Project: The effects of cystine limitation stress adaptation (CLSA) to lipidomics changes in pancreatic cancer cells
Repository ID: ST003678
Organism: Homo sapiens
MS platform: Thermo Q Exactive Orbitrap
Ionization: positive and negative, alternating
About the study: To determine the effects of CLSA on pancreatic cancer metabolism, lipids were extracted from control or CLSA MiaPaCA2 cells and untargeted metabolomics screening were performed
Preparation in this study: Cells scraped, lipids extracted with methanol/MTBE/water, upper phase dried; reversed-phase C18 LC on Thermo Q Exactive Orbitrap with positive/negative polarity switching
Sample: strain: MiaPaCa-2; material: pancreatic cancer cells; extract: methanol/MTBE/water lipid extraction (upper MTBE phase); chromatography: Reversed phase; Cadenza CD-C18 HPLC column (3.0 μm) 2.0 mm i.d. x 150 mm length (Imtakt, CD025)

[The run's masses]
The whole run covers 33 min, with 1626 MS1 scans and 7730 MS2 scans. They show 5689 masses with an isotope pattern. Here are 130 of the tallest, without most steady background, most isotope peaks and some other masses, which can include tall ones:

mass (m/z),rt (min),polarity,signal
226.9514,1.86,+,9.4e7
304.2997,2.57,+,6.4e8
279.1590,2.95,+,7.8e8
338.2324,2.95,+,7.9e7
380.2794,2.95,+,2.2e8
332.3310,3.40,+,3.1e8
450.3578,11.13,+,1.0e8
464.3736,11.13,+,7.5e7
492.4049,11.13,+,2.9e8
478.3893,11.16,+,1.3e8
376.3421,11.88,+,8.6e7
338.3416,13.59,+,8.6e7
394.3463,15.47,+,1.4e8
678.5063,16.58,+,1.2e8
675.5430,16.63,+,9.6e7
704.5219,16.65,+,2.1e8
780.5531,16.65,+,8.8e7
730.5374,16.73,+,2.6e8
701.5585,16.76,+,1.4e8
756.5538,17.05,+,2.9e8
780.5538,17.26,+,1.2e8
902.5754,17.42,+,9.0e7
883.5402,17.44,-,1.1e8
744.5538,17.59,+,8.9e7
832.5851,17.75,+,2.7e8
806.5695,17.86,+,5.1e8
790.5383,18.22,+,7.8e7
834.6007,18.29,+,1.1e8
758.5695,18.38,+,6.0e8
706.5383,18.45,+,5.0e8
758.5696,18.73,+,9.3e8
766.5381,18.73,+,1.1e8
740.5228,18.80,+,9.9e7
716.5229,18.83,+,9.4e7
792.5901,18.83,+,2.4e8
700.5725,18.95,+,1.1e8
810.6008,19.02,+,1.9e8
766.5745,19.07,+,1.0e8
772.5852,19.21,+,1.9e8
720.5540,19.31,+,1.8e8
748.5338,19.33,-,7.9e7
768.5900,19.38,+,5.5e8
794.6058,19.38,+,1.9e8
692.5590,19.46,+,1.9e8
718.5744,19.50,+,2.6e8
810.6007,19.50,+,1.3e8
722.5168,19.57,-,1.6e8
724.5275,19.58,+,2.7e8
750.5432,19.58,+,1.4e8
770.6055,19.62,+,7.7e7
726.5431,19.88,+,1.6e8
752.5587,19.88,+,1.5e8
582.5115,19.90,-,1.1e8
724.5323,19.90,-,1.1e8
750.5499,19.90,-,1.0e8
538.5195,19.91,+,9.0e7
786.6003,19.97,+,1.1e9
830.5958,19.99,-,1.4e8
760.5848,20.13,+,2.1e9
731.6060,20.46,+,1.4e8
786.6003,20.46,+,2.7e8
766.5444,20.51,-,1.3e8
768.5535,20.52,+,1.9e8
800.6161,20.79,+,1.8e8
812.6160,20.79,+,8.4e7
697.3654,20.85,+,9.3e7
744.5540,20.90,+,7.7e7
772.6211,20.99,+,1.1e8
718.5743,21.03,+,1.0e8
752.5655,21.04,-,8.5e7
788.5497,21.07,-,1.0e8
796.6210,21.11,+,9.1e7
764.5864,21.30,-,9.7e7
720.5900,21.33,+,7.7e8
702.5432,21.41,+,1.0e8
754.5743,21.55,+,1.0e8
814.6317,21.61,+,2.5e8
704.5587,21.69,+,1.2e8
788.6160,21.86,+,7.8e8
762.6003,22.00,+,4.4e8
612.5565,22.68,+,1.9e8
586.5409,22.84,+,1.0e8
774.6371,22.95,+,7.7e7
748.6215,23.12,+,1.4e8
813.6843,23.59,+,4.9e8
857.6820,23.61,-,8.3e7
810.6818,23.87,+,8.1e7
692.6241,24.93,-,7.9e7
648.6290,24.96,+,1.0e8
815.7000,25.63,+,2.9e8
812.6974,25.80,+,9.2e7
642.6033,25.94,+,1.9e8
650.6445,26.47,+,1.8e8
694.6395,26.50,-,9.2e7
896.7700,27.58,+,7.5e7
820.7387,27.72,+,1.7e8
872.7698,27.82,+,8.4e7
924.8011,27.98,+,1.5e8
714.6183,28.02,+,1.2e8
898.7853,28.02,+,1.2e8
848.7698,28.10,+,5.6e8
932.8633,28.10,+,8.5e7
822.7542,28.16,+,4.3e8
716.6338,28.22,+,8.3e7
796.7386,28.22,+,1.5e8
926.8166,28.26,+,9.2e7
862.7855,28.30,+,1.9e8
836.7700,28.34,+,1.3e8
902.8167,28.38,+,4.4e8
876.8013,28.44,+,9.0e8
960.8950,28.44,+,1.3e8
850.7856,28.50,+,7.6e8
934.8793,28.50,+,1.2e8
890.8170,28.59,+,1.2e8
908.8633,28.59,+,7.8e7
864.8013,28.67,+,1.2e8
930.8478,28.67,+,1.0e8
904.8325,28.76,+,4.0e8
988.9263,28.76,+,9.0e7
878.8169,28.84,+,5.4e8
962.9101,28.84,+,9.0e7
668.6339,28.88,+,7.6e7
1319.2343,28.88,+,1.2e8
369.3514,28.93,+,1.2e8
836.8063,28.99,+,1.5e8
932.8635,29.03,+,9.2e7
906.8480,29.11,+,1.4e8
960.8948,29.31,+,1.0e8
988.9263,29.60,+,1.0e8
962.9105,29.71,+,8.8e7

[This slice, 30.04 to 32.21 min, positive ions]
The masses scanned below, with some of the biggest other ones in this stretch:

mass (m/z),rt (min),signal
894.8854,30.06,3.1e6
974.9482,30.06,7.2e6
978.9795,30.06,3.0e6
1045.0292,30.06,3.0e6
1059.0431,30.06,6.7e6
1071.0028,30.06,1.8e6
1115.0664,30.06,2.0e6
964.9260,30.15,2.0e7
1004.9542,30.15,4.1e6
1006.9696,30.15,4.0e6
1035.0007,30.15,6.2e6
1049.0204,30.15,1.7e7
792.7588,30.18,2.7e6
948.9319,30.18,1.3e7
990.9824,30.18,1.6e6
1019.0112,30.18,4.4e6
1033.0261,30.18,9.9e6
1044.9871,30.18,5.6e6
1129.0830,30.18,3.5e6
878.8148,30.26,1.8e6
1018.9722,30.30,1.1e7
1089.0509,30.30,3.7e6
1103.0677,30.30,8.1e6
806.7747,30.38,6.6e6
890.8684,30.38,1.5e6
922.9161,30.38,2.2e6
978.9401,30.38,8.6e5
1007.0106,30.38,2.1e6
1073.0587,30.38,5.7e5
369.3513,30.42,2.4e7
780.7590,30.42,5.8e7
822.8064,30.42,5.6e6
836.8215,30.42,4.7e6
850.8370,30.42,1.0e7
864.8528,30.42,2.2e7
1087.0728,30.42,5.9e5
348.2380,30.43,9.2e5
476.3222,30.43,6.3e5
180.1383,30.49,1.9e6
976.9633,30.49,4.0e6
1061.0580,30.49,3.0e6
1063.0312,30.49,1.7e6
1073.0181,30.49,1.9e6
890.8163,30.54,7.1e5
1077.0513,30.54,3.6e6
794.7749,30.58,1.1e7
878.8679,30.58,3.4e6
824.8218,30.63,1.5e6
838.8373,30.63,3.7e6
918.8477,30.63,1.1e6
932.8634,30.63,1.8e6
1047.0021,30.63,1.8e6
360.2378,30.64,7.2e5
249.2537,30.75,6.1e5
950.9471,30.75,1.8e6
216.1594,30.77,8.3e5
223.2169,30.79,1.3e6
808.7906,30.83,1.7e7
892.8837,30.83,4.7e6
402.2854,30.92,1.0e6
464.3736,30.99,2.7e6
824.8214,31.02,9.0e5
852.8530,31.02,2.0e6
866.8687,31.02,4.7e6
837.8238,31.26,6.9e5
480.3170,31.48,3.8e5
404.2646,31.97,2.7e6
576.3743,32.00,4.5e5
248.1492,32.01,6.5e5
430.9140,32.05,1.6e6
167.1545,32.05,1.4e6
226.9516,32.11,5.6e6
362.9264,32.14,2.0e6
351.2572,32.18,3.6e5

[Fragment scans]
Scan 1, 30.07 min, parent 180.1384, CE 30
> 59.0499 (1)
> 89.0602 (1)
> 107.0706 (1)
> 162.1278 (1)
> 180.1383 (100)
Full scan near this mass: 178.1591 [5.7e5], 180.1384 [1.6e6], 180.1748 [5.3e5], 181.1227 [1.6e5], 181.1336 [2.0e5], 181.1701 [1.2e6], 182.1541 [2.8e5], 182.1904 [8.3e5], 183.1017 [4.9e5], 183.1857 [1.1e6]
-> The ion is C11H18NO+. (p = 0.96).
Peak formulas, by exact mass:
180.1383: precursor
162.1278: C11H16N+
59.0499: C3H7O+

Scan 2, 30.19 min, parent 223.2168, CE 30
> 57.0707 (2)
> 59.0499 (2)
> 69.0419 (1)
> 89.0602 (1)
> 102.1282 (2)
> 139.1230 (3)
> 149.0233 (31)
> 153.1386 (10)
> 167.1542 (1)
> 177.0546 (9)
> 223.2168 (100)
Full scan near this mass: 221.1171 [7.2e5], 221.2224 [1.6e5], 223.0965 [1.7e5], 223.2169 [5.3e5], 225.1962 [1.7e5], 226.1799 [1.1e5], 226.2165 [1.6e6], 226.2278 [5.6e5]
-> By mass alone: 153.1386 C9H17N2+, 139.1230 C8H15N2+, 102.1282 C6H16N+.

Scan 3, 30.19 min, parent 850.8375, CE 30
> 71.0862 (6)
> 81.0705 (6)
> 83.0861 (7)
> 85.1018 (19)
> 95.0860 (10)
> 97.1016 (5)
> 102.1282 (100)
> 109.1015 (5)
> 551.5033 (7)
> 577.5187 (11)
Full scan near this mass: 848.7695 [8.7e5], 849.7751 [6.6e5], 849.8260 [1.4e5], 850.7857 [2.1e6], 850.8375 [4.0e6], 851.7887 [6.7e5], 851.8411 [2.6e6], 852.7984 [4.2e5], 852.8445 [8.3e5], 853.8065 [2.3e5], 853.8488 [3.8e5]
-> By mass alone: 109.1015 C8H13+, 102.1282 C6H16N+, 95.0860 C7H11+, 85.1018 C6H13+, 83.0861 C6H11+, 81.0705 C6H9+, 71.0862 C5H11+.

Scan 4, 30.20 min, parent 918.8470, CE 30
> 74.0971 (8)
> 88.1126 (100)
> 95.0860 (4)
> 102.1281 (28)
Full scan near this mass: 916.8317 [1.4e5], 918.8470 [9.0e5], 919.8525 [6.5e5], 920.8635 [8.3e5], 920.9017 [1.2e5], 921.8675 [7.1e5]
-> Ion formula probably C58H112NO6+. (p = 0.83).
Peak formulas, by exact mass:
95.0860: C7H11+

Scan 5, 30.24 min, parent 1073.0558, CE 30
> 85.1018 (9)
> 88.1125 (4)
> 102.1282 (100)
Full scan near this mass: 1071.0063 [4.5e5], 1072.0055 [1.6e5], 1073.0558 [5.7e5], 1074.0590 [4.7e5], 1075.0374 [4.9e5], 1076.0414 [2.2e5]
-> By mass alone: 102.1282 C6H16N+, 85.1018 C6H13+.

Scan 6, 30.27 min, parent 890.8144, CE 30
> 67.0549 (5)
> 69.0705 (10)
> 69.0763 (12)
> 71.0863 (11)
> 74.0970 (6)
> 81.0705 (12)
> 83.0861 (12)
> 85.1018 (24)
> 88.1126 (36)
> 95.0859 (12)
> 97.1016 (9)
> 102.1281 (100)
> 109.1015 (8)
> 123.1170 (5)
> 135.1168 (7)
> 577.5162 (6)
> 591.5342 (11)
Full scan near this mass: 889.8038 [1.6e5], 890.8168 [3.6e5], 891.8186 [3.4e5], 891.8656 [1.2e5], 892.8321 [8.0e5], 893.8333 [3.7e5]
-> Ion formula probably C56H108NO6+. (p = 0.74). Likely class: Glycerolipids.
Peak formulas, by exact mass:
591.5342: C38H71O4+
135.1168: C10H15+
123.1170: C9H15+
109.1015: C8H13+
97.1016: C7H13+
95.0859: C7H11+
85.1018: C6H13+
83.0861: C6H11+
81.0705: C6H9+
71.0863: C5H11+
69.0705: C5H9+
67.0549: C5H7+

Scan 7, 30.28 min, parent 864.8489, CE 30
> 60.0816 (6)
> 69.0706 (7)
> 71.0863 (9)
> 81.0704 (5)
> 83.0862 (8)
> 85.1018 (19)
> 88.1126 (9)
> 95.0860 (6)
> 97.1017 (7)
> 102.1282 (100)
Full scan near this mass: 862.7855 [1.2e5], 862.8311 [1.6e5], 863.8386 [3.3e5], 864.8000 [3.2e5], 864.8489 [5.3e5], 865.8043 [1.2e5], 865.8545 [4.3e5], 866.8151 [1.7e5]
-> By mass alone: 102.1282 C6H16N+, 97.1017 C7H13+, 95.0860 C7H11+, 88.1126 C5H14N+, 85.1018 C6H13+, 83.0862 C6H11+, 81.0704 C6H9+, 71.0863 C5H11+, 69.0706 C5H9+.

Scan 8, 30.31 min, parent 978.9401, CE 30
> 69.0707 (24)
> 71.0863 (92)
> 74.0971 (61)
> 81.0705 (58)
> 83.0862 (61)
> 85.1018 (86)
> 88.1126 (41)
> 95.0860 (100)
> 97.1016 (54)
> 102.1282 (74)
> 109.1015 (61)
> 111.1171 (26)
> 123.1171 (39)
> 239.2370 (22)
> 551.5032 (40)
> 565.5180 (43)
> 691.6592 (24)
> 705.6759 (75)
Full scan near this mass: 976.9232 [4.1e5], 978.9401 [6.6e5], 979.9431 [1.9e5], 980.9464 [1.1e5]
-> The ion is C62H124NO6+. (p = 0.96). Likely class: Glycerolipids. A better scan would help confirm this.
Peak formulas, by exact mass:
705.6759: C46H89O4+
691.6592: C45H87O4+
565.5180: C36H69O4+
551.5032: C35H67O4+
239.2370: C16H31O+
123.1171: C9H15+
111.1171: C8H15+
109.1015: C8H13+
97.1016: C7H13+
95.0860: C7H11+
85.1018: C6H13+
83.0862: C6H11+
81.0705: C6H9+
71.0863: C5H11+
69.0707: C5H9+

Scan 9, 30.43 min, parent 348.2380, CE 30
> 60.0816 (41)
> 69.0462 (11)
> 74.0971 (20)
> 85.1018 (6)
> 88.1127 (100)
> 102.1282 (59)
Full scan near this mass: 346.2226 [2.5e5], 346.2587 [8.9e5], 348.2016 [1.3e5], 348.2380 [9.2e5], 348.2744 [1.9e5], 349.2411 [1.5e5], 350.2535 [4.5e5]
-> Ion formula probably C17H34NO6+. (p = 0.85).
Peak formulas, by exact mass:
85.1018: C6H13+

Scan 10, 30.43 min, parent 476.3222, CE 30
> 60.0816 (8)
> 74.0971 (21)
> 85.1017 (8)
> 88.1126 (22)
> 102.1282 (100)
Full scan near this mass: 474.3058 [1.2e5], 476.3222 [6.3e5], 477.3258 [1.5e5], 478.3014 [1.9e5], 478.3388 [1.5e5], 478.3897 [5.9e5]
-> Formula candidates: C24H46NO8+, score 0.81. Assuming C24H46NO8+: fragment formulas: 102.1282 C6H16N+, 88.1126 C5H14N+, 85.1017 C6H13+, 74.0971 C4H12N+, 60.0816 C3H10N+.

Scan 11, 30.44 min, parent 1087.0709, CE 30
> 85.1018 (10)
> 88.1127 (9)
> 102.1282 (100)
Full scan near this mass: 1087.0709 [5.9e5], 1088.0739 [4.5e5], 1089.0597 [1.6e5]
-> By mass alone: 102.1282 C6H16N+, 88.1127 C5H14N+, 85.1018 C6H13+.

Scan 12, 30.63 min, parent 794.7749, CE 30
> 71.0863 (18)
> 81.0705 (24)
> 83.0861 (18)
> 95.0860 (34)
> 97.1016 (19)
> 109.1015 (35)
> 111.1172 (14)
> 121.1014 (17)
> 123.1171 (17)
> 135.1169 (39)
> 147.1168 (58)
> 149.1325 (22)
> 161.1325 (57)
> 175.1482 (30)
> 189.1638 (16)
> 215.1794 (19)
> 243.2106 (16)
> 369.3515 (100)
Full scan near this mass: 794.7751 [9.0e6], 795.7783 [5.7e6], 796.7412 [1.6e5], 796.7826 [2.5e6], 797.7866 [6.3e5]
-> Ion formula probably C54H100NO2+. (p = 0.51).
Peak formulas, by exact mass:
369.3515: C27H45+
243.2106: C18H27+
215.1794: C16H23+
189.1638: C14H21+
175.1482: C13H19+
161.1325: C12H17+
149.1325: C11H17+
147.1168: C11H15+
135.1169: C10H15+
123.1171: C9H15+
121.1014: C9H13+
111.1172: C8H15+
109.1015: C8H13+
97.1016: C7H13+
95.0860: C7H11+
83.0861: C6H11+
81.0705: C6H9+
71.0863: C5H11+

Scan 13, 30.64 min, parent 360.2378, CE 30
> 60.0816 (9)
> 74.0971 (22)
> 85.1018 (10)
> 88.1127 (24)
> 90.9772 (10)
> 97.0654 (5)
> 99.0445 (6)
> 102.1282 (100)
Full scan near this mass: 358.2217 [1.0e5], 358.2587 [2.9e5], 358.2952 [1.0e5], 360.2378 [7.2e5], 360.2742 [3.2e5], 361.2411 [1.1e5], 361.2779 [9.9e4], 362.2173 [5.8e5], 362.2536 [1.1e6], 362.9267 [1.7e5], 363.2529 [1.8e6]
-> Ion formula probably C18H34NO6+. The call may need more than this one scan. (p = 0.72).
Peak formulas, by exact mass:
102.1282: C6H16N+
99.0445: C5H7O2+
97.0654: C6H9O+
88.1127: C5H14N+
85.1018: C6H13+
74.0971: C4H12N+
60.0816: C3H10N+
Ranked candidates for C18H33NO6 [M+H]+:
COC(=O)CCC(=O)OC1CC(C)(C)N(OCC(C)(C)O)C(C)(C)C1: 0.21
CC(C)(O)CON1C(C)(C)CC(OC(=O)CCCC(=O)O)CC1(C)C: 0.07
none of these: 0.72

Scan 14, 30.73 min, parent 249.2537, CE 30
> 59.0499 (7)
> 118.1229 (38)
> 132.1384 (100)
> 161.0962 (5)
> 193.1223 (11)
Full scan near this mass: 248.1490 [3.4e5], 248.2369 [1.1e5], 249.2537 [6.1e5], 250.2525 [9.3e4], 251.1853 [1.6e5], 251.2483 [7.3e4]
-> By mass alone: 132.1384 C7H18NO+, 118.1229 C6H16NO+.

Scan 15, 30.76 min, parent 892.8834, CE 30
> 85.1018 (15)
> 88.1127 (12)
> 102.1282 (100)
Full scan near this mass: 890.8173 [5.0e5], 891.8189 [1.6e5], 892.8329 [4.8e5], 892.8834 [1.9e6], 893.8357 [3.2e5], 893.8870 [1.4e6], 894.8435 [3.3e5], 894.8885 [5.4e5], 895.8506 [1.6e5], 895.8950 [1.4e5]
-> By mass alone: 102.1282 C6H16N+, 88.1127 C5H14N+, 85.1018 C6H13+.

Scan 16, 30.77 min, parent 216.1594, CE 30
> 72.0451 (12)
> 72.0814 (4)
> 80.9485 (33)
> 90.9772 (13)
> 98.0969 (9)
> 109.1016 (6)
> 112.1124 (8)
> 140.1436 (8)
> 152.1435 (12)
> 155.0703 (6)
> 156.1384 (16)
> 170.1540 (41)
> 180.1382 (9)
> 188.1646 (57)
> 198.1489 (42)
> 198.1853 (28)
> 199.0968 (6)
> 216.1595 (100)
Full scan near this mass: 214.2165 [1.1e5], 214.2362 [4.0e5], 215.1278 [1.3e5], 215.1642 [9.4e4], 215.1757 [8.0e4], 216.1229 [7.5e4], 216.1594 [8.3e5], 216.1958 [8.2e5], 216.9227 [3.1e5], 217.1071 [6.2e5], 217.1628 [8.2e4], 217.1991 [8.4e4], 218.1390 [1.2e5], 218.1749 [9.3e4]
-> Likely formula C11H21NO3 ([M+H]+, ion C11H22NO3+). (p = 0.80) The spectrum may be mixed.
Peak formulas, by exact mass:
216.1595: precursor
198.1489: C11H20NO2+
188.1646: C10H22NO2+
180.1382: C11H18NO+
170.1540: C10H20NO+
156.1384: C9H18NO+
152.1435: C10H18N+
140.1436: C9H18N+
112.1124: C7H14N+
109.1016: C8H13+
98.0969: C6H12N+
72.0814: C4H10N+
72.0451: C3H6NO+

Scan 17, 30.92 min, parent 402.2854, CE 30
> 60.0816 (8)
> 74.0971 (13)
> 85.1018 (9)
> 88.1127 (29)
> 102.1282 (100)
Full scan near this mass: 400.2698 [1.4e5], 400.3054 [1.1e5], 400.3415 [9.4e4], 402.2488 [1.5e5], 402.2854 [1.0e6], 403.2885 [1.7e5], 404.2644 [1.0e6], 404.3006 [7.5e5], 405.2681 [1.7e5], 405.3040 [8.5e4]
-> Ion formula probably C21H40NO6+. (p = 0.72).
Peak formulas, by exact mass:
102.1282: C6H16N+
88.1127: C5H14N+
85.1018: C6H13+
74.0971: C4H12N+
60.0816: C3H10N+

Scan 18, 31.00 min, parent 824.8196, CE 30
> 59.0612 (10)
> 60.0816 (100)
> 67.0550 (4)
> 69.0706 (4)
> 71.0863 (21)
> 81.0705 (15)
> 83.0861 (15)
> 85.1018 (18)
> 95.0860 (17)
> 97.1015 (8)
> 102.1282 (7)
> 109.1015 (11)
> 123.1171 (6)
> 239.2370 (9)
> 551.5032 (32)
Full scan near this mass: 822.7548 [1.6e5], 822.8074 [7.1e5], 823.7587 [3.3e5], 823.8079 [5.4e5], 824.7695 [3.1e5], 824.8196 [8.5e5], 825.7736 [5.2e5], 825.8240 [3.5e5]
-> By mass alone: 123.1171 C9H15+, 109.1015 C8H13+, 102.1282 C6H16N+, 97.1015 C7H13+, 95.0860 C7H11+, 85.1018 C6H13+, 83.0861 C6H11+, 81.0705 C6H9+, 71.0863 C5H11+, 59.0612 C2H7N2+.

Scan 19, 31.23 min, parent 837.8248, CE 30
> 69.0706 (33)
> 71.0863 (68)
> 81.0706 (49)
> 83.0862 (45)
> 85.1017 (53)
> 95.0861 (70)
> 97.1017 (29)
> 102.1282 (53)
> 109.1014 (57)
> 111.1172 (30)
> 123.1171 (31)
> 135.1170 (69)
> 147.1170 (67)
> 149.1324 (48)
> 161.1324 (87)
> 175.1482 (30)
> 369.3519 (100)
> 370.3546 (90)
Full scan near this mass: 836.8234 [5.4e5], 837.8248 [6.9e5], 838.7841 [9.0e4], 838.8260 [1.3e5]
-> Ion formula probably C57H106NO2+. The selected precursor is its M+1 isotope peak. (p = 0.89)

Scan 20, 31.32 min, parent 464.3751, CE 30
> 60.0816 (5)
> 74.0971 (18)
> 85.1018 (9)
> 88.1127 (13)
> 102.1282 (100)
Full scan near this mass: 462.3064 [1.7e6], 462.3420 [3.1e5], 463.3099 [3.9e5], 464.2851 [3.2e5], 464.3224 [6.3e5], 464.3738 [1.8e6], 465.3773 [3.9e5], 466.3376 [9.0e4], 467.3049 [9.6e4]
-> By mass alone: 102.1282 C6H16N+, 88.1127 C5H14N+, 85.1018 C6H13+, 74.0971 C4H12N+. Formula candidates: C28H50NO4+, score 0.37.

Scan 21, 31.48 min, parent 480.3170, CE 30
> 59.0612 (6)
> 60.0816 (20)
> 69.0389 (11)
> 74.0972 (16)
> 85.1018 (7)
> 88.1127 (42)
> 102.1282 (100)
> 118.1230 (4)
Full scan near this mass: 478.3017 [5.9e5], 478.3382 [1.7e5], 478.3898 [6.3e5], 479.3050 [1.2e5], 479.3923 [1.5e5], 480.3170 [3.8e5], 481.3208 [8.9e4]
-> By mass alone: 102.1282 C6H16N+, 88.1127 C5H14N+, 85.1018 C6H13+, 74.0972 C4H12N+. Formula candidates: C23H46NO9+, score 0.73.

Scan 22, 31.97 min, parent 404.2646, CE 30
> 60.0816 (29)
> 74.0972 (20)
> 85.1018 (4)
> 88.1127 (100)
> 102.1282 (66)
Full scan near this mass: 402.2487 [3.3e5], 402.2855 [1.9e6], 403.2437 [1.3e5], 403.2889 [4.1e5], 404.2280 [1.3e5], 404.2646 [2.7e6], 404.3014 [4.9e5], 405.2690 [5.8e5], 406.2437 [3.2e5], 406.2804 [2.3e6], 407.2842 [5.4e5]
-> By mass alone: 102.1282 C6H16N+, 88.1127 C5H14N+, 74.0972 C4H12N+. Formula candidates: C20H38NO7+, score 0.87.

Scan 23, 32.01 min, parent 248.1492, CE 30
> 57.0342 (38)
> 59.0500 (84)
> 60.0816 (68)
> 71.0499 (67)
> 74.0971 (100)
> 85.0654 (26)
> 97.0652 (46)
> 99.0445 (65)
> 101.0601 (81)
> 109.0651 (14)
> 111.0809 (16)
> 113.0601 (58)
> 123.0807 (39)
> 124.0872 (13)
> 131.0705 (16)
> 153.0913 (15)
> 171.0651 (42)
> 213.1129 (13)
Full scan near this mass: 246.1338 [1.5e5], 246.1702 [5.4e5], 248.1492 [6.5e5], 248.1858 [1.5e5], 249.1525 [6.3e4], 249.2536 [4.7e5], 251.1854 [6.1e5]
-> Ion formula probably C11H22NO5+. (p = 0.87).
Peak formulas, by exact mass:
213.1129: C11H17O4+
171.0651: C8H11O4+
153.0913: C9H13O2+
131.0705: C6H11O3+
123.0807: C8H11O+
113.0601: C6H9O2+
111.0809: C7H11O+
109.0651: C7H9O+
101.0601: C5H9O2+
99.0445: C5H7O2+
97.0652: C6H9O+
85.0654: C5H9O+
71.0499: C4H7O+
59.0500: C3H7O+
57.0342: C3H5O+

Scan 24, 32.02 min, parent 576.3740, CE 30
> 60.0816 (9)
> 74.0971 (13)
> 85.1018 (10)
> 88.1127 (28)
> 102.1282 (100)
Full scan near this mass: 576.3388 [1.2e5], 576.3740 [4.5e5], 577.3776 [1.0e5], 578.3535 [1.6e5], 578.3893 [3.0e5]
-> By mass alone: 102.1282 C6H16N+, 88.1127 C5H14N+, 85.1018 C6H13+, 74.0971 C4H12N+. Formula candidates: C29H54NO10+, score 0.80.

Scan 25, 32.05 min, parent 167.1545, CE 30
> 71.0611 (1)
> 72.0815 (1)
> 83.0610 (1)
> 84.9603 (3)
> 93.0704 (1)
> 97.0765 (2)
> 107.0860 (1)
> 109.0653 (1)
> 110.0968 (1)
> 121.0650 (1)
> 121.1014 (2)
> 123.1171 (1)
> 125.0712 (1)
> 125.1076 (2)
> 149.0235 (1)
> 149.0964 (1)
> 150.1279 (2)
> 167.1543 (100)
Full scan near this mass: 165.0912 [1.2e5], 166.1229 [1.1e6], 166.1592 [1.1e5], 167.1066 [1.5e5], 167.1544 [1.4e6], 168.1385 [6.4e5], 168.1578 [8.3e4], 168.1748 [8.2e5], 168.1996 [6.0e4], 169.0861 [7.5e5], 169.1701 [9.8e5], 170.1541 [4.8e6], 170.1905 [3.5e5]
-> Ion formula probably C10H19N2+. (p = 0.74).
Peak formulas, by exact mass:
167.1543: precursor
150.1279: C10H16N+
125.1076: C7H13N2+
123.1171: C9H15+
121.1014: C9H13+
110.0968: C7H12N+
107.0860: C8H11+
97.0765: C5H9N2+
93.0704: C7H9+
83.0610: C4H7N2+
72.0815: C4H10N+
71.0611: C3H7N2+

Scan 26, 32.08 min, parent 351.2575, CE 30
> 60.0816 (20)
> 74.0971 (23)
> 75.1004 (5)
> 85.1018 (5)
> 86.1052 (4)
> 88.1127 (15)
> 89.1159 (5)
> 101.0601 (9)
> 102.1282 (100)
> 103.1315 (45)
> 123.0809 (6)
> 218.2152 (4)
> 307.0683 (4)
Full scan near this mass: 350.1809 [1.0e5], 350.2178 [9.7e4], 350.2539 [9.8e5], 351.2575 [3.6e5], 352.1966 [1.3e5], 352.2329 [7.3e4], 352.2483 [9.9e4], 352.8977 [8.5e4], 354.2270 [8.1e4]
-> Ion formula probably C17H36NO6+. The selected precursor is its M+1 isotope peak. (p = 0.72)

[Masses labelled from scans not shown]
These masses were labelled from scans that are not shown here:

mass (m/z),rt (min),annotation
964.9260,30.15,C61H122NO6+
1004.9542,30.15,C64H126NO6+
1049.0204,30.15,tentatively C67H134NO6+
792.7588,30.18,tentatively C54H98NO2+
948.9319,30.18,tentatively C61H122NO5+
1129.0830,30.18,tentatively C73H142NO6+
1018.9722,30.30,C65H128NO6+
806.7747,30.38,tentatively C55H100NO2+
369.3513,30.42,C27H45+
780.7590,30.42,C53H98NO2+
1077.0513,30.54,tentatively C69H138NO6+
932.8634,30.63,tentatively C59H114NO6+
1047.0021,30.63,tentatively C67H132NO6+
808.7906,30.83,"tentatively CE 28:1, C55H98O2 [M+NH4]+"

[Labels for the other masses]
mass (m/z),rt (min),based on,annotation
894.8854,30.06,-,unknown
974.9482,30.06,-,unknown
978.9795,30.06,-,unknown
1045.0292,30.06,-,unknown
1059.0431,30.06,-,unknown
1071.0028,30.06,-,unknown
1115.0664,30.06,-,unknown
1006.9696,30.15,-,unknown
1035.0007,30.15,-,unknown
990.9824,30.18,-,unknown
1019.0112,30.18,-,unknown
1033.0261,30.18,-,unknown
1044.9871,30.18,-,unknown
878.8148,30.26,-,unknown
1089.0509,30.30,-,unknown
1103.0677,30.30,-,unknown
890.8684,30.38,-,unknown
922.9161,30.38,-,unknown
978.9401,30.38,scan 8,probably C62H124NO6+
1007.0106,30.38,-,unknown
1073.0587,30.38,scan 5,unknown
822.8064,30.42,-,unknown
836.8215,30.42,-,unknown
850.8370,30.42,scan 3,unknown
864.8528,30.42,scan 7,unknown
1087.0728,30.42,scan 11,unknown
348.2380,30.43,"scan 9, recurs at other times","tentatively C17H34NO6+ (perhaps background, or a peak's tail)"
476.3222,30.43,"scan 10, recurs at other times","unknown (perhaps background, or a peak's tail)"
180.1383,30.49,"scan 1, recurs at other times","C11H18NO+ (perhaps background, or a peak's tail)"
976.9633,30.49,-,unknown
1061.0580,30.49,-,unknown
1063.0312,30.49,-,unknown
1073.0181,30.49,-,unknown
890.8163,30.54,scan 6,tentatively C56H108NO6+
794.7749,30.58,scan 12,tentatively C54H100NO2+
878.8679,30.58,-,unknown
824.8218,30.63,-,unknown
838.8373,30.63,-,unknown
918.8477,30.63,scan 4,tentatively C58H112NO6+
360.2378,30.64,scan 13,tentatively C18H34NO6+
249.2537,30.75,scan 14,unknown
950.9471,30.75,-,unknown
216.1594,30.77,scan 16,probably C11H21NO3 [M+H]+ (the spectrum may be mixed)
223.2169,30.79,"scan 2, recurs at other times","unknown (perhaps background, or a peak's tail)"
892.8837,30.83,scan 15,unknown
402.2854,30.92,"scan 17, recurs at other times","tentatively C21H40NO6+ (perhaps background, or a peak's tail)"
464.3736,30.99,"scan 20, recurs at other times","unknown (perhaps background, or a peak's tail)"
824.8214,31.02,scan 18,unknown
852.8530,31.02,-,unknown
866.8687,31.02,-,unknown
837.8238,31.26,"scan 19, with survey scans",probably an isotope peak of 836.8206
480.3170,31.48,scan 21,unknown
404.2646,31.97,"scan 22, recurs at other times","unknown (perhaps background, or a peak's tail)"
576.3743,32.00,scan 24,unknown
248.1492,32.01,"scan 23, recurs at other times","tentatively C11H22NO5+ (perhaps background, or a peak's tail)"
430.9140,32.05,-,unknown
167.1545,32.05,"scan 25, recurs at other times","tentatively C10H19N2+ (perhaps background, or a peak's tail)"
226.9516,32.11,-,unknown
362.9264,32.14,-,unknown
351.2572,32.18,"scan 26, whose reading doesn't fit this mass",unknown